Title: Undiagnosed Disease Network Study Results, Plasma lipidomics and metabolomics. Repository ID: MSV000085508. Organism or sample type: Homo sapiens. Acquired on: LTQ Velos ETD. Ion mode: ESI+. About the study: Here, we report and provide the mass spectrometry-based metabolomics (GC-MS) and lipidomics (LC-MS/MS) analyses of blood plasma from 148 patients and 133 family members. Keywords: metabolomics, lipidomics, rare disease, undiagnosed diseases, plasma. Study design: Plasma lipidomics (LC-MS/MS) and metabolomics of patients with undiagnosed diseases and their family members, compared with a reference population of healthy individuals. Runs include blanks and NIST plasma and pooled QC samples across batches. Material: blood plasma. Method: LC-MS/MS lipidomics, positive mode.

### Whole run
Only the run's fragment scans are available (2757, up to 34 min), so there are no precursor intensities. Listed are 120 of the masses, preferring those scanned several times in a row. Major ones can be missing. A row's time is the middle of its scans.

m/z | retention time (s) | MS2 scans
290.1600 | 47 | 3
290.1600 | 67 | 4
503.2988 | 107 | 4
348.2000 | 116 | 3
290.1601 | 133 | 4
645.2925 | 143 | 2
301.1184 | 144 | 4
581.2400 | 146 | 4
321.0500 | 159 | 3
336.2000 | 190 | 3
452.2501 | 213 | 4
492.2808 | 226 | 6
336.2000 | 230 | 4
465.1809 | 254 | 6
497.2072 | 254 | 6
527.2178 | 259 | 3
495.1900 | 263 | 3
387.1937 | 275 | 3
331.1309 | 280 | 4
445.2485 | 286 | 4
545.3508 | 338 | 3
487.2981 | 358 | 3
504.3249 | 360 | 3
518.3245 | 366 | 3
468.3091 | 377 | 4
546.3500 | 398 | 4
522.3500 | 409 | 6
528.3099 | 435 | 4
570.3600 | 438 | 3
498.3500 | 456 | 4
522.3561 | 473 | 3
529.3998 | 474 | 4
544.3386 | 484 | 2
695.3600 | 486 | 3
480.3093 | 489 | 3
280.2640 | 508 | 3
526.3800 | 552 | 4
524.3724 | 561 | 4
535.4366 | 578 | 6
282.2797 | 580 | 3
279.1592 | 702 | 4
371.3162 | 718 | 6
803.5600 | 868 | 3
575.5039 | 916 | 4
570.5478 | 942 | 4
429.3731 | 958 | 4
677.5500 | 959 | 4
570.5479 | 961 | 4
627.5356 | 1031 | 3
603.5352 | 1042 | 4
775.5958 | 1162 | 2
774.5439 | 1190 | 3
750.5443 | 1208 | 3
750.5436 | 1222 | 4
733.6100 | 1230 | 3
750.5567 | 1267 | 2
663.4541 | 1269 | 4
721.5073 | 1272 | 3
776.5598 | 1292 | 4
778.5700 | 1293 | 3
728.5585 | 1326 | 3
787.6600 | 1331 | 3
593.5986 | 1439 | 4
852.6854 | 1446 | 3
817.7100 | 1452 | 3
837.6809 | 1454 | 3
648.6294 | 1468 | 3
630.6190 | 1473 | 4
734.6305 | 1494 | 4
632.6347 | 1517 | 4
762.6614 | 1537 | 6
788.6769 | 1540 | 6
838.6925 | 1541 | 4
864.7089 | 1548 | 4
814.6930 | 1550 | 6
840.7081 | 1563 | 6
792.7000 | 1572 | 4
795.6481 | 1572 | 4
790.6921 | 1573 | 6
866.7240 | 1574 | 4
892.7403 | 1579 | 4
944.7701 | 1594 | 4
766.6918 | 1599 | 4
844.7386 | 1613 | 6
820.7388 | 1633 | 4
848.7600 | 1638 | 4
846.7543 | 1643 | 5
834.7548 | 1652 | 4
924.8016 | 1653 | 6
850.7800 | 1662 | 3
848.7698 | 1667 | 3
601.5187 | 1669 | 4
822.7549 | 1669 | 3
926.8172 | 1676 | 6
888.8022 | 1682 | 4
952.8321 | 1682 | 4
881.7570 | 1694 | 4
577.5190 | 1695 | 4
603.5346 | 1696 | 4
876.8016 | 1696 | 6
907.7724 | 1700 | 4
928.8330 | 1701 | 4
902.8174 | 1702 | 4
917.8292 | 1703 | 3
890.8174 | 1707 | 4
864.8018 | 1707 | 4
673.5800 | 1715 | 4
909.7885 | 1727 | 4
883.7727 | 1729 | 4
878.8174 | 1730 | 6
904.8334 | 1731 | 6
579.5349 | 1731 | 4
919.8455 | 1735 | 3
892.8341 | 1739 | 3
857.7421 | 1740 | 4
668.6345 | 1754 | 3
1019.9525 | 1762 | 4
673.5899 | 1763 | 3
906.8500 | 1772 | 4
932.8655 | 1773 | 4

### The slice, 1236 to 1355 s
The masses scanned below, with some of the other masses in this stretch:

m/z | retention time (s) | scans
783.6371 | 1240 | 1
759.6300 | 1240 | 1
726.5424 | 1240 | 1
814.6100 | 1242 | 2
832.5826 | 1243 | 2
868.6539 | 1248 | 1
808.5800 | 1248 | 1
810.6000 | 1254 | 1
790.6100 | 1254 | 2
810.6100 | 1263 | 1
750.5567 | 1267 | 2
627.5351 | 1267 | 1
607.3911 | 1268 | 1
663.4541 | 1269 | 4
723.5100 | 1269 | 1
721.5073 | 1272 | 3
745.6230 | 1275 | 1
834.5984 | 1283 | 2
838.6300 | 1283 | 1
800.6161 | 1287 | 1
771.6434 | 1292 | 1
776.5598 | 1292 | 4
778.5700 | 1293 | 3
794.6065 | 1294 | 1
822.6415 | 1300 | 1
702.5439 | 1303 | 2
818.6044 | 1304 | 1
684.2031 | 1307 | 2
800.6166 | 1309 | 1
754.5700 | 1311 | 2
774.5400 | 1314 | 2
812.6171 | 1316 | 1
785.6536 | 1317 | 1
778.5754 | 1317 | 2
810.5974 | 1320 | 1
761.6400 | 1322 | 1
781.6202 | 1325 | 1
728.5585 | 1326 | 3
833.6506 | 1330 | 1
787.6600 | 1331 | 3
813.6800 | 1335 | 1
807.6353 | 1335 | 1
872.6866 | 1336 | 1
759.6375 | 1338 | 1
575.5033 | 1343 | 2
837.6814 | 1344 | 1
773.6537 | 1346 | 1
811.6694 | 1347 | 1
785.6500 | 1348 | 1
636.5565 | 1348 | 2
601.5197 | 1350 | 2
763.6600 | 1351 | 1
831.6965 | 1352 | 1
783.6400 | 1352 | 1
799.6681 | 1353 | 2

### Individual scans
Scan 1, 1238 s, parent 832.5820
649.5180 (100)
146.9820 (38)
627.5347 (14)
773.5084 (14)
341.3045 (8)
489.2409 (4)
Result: A weak lead: PC 38:4, C46H84NO8P, [M+Na]+. Confidence 0.50.
Fragment ions:
773.5084 = C43H75NaO8P+
341.3045 = C21H41O3+
146.9820 = C2H5NaO4P+

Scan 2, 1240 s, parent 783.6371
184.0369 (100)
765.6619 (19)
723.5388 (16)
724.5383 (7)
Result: C45H88N2O6P+; most likely C45H87N2O6P as [M+H]+. No structure assigned. A better scan would help confirm this. Confidence 0.81.
Fragment ions:
184.0369 = C4H11NO5P+

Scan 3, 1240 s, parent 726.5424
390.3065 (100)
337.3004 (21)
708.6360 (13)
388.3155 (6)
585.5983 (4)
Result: Best ion formula, uncertain: C41H77NO7P+. A better scan would help confirm this. Confidence 0.84.

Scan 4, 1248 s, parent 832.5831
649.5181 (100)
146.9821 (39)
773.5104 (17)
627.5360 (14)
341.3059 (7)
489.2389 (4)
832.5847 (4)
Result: A weak lead: PC 38:4, C46H84NO8P, [M+Na]+. Confidence 0.50.
Fragment ions:
832.5847 = C46H84NNaO8P+ (precursor)
773.5104 = C43H75NaO8P+
489.2389 = C25H39NaO6P+
341.3059 = C21H41O3+
146.9821 = C2H5NaO4P+

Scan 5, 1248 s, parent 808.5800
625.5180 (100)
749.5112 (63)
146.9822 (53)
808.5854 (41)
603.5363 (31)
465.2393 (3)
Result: Best ion formula, uncertain: C44H84NNaO8P+. Confidence 0.64.
Fragment ions:
808.5854 = C44H84NNaO8P+ (precursor)
749.5112 = C41H75NaO8P+
603.5363 = C39H71O4+
146.9822 = C2H5NaO4P+

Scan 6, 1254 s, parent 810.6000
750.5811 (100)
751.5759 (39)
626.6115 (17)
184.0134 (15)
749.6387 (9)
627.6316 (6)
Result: C46H85NO8P+; most likely C46H84NO8P as [M+H]+. No structure assigned. Confidence 0.83.
Fragment ions:
750.5811 = C44H81NO6P+
626.6115 = C39H80NO4+

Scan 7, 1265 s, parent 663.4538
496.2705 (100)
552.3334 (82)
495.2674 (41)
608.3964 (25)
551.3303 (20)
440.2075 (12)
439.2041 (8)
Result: Likely Tris(2,4-di-tert-butylphenyl)phosphate, CC(C)(C)c1ccc(OP(=O)(Oc2ccc(C(C)(C)C)cc2C(C)(C)C)Oc2ccc(C(C)(C)C)cc2C(C)(C)C)c(C(C)(C)C)c1 (C42H63O4P, [M+H]+).

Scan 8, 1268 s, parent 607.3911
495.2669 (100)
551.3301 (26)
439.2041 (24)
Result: C38H56O4P+; most likely C38H55O4P as [M+H]+. No structure assigned. Confidence 0.88.
Candidates for C38H55O4P [M+H]+, with the chance of each:
CC(C)(C)c1ccc(OP(=O)(Oc2ccc(C(C)(C)C)cc2C(C)(C)C)Oc2ccc(C(C)(C)C)cc2C(C)(C)C)cc1 (in silico), p=16%
(2-tert-butylphenyl) bis(2,4-ditert-butylphenyl) phosphate, CC(C)(C)c1ccc(OP(=O)(Oc2ccccc2C(C)(C)C)Oc2ccc(C(C)(C)C)cc2C(C)(C)C)c(C(C)(C)C)c1, p=4%
not listed, p=80%
Fragment ions:
551.3301 = C34H48O4P+
495.2669 = C30H40O4P+
439.2041 = C26H32O4P+

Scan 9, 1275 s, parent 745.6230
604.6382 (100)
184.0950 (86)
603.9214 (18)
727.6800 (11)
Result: The ion is C42H86N2O6P+. A better scan would help confirm this.

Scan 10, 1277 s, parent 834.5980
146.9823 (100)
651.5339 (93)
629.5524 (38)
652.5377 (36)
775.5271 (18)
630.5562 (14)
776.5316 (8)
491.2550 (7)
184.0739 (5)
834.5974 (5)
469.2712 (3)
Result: Best ion formula, uncertain: C46H86NNaO8P+. Confidence 0.59.
Fragment ions:
834.5974 = C46H86NNaO8P+ (precursor)
775.5271 = C43H77NaO8P+
629.5524 = C41H73O4+
491.2550 = C25H41NaO6P+
146.9823 = C2H5NaO4P+

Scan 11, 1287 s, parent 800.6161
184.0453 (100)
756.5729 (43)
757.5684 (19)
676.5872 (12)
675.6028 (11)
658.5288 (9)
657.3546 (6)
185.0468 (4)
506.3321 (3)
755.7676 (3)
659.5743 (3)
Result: The ion is C45H87NO8P+. A better scan would help confirm this.

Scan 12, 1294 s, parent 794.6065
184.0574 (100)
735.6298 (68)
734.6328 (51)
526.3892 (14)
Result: Best ion formula, uncertain: C46H85NO7P+. A better scan would help confirm this.

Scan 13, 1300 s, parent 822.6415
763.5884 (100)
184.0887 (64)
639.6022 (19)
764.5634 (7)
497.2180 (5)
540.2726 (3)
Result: Best ion formula, uncertain: C48H89NO7P+. A better scan would help confirm this. Confidence 0.74.
Fragment ions:
764.5634 = C44H79NO7P+
763.5884 = C45H82NO6P+•

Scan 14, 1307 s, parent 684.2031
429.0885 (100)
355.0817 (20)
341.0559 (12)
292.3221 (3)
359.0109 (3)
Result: Likely siloxane background ion. A better scan would help confirm this. Confidence 0.93.

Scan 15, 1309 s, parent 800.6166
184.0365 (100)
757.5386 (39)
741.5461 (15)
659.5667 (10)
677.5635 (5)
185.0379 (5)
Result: C45H87NO8P+; most likely C45H86NO8P as [M+H]+. No structure assigned. A better scan would help confirm this. Confidence 0.73.
Fragment ions:
741.5461 = C42H78O8P+
677.5635 = C42H78O4P+
184.0365 = C4H11NO5P+

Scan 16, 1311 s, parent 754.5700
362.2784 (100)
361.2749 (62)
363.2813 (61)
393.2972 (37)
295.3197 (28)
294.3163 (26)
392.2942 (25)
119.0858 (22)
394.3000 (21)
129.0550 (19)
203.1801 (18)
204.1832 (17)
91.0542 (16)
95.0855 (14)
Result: Fragments with one fitting formula: 129.0550 C6H9O3+, 119.0858 C9H11+, 95.0855 C7H11+, 91.0542 C7H7+. Possible markers: 91.0542 (benzyl or tropylium). No formula scored well. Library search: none.

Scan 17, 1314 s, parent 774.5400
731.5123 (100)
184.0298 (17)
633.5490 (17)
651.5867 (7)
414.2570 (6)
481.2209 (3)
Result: Best ion formula, uncertain: C45H77NO7P+. A better scan would help confirm this. Much of the strong signal is not assigned to this ion.

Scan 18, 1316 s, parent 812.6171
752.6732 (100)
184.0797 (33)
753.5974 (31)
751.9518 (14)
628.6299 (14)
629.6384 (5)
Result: Best ion formula, uncertain: C46H87NO8P+. Much of the strong signal is not assigned to this ion.

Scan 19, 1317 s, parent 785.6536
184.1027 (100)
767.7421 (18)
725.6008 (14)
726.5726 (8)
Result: Best ion formula, uncertain: C45H90N2O6P+. A better scan would help confirm this.

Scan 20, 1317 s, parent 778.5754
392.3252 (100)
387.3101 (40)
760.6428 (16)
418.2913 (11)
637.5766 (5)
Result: Best ion formula, uncertain: C45H81NO7P+. A better scan would help confirm this.

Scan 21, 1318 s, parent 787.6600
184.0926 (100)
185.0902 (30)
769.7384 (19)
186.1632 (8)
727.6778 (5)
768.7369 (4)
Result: Best ion formula, uncertain: C45H90N2O6P+. The selected precursor is its M+2 isotope peak.

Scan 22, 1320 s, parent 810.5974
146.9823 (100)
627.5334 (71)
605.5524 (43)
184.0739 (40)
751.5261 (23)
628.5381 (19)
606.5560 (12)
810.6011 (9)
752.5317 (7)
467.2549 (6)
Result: Best ion formula, uncertain: C44H86NNaO8P+. A better scan would help confirm this. Confidence 0.90.
Fragment ions:
810.6011 = C44H86NNaO8P+ (precursor)
751.5261 = C41H77NaO8P+
605.5524 = C39H73O4+
467.2549 = C23H41NaO6P+
146.9823 = C2H5NaO4P+

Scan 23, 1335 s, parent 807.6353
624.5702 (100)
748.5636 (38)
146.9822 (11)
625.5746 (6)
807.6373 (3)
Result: A weak lead: SM 40:2;O2, C45H89N2O6P, [M+Na]+. Confidence 0.51.
Fragment ions:
807.6373 = C45H89N2NaO6P+ (precursor)
748.5636 = C42H80NNaO6P+
146.9822 = C2H5NaO4P+

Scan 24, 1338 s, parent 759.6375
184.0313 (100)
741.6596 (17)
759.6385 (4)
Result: C43H88N2O6P+; most likely C43H87N2O6P as [M+H]+. No structure assigned. Confidence 0.77.

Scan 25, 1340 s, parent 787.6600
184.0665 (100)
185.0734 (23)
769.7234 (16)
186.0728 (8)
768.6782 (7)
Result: Best ion formula, uncertain: C45H90N2O6P+. The selected precursor is its M+2 isotope peak.

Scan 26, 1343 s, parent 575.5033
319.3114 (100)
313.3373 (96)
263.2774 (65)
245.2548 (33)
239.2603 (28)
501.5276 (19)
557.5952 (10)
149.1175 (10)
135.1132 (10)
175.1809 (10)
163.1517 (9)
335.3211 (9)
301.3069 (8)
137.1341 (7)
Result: Best ion formula, uncertain: C37H67O4+. A better scan would help confirm this. Much of the strong signal is not assigned to this ion.

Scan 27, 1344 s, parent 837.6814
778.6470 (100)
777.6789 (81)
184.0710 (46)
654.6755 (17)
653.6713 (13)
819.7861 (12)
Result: Best ion formula, uncertain: C49H94N2O6P+. A better scan would help confirm this. Confidence 0.63.
Fragment ions:
778.6470 = C47H89NO5P+
777.6789 = C48H92NO4P+•
654.6755 = C42H88NO3+

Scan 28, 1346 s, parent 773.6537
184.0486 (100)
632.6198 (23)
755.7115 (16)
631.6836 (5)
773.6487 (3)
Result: Best ion formula, uncertain: C44H90N2O6P+. A better scan would help confirm this.

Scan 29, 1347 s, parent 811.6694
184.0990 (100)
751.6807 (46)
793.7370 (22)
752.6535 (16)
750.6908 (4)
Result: Likely the lipid SM 42:3;O2 (C47H91N2O6P, [M+H]+). A better scan would help confirm this. Confidence 0.77.
Fragment ions:
184.0990 = C12H12N2+•

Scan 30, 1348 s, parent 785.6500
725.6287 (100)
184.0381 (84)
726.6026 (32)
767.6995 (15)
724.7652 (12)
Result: Best ion formula, uncertain: C45H90N2O6P+.

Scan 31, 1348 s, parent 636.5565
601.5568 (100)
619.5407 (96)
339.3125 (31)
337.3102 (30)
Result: Best ion formula, uncertain: C39H74NO5+. Much of the strong signal is not assigned to this ion.

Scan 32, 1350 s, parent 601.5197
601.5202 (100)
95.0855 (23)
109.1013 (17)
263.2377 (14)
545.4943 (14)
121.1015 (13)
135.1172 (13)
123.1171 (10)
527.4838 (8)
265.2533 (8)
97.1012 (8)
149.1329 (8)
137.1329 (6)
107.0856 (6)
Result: Best ion formula, uncertain: C39H69O4+. Confidence 0.85.
Fragment ions:
601.5202 = C39H69O4+ (precursor)
545.4943 = C36H65O3+
527.4838 = C36H63O2+
265.2533 = C18H33O+
263.2377 = C18H31O+
149.1329 = C11H17+
137.1329 = C10H17+
135.1172 = C10H15+
123.1171 = C9H15+
121.1015 = C9H13+
109.1013 = C8H13+
107.0856 = C8H11+
97.1012 = C7H13+
95.0855 = C7H11+

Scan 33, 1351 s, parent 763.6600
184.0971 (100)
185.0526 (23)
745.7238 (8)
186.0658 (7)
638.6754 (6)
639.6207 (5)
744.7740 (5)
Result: A weak lead: SM 38:0;O2, C43H89N2O6P, [M+H]+. The selected precursor is its M+2 isotope peak. Confidence 0.50.

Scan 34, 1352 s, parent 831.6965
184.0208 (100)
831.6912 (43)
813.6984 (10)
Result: Best ion formula, uncertain: C47H96N2O7P+. A better scan would help confirm this.

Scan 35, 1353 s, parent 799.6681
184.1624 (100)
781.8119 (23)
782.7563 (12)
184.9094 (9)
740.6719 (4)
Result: The ion is C46H92N2O6P+. A better scan would help confirm this. Much of the strong signal is not assigned to this ion.

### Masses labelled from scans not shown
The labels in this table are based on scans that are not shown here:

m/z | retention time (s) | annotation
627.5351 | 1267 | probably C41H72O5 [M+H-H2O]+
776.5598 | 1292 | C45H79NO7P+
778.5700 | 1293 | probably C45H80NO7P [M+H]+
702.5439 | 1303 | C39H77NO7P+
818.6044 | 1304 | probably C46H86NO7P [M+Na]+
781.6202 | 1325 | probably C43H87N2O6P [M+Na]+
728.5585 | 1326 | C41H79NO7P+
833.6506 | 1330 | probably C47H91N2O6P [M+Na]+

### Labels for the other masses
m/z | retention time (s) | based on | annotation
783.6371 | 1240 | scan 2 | probably C45H87N2O6P [M+H]+
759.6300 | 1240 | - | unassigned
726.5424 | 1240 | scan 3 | tentatively C41H77NO7P+
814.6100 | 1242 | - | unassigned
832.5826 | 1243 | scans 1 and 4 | tentatively PC 38:4, C46H84NO8P [M+Na]+
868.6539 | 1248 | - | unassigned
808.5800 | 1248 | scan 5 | tentatively C44H84NNaO8P+
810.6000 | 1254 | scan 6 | probably C46H84NO8P [M+H]+
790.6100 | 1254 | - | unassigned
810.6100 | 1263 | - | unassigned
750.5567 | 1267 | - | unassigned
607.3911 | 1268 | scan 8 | probably C38H55O4P [M+H]+
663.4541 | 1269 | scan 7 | likely Tris(2,4-di-tert-butylphenyl)phosphate, C42H63O4P [M+H]+, usually a lab contaminant
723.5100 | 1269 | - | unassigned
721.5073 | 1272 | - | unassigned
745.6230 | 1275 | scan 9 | probably C42H86N2O6P+
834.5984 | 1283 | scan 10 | tentatively C46H86NNaO8P+
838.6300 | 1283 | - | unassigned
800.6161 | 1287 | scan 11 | probably C45H87NO8P+
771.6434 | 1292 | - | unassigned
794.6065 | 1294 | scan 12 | tentatively C46H85NO7P+
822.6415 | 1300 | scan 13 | tentatively C48H89NO7P+
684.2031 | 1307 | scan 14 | probably a siloxane background ion
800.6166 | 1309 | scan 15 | probably C45H86NO8P [M+H]+
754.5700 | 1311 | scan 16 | unassigned
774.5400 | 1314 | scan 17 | tentatively C45H77NO7P+ (the spectrum may be mixed)
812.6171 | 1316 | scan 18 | tentatively C46H87NO8P+ (the spectrum may be mixed)
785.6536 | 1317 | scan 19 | tentatively C45H90N2O6P+
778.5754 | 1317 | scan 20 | tentatively C45H81NO7P+
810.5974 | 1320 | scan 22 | tentatively C44H86NNaO8P+
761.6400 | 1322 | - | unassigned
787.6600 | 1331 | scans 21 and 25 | perhaps an isotope peak of C45H90N2O6P+
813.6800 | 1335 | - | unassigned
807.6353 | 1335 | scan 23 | tentatively SM 40:2;O2, C45H89N2O6P [M+Na]+
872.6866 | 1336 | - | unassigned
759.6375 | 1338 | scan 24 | probably C43H87N2O6P [M+H]+
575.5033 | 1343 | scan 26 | tentatively C37H67O4+ (the spectrum may be mixed)
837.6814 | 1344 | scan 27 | tentatively C49H94N2O6P+
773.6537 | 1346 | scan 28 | tentatively C44H90N2O6P+
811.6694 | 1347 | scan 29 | likely SM 42:3;O2, C47H91N2O6P [M+H]+
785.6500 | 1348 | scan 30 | tentatively C45H90N2O6P+
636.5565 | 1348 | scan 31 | tentatively C39H74NO5+ (the spectrum may be mixed)
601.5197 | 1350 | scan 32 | tentatively C39H69O4+
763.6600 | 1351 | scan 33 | perhaps an isotope peak of C43H90N2O6P+
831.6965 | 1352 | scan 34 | tentatively C47H96N2O7P+
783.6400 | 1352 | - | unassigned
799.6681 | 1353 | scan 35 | probably C46H92N2O6P+ (the spectrum may be mixed)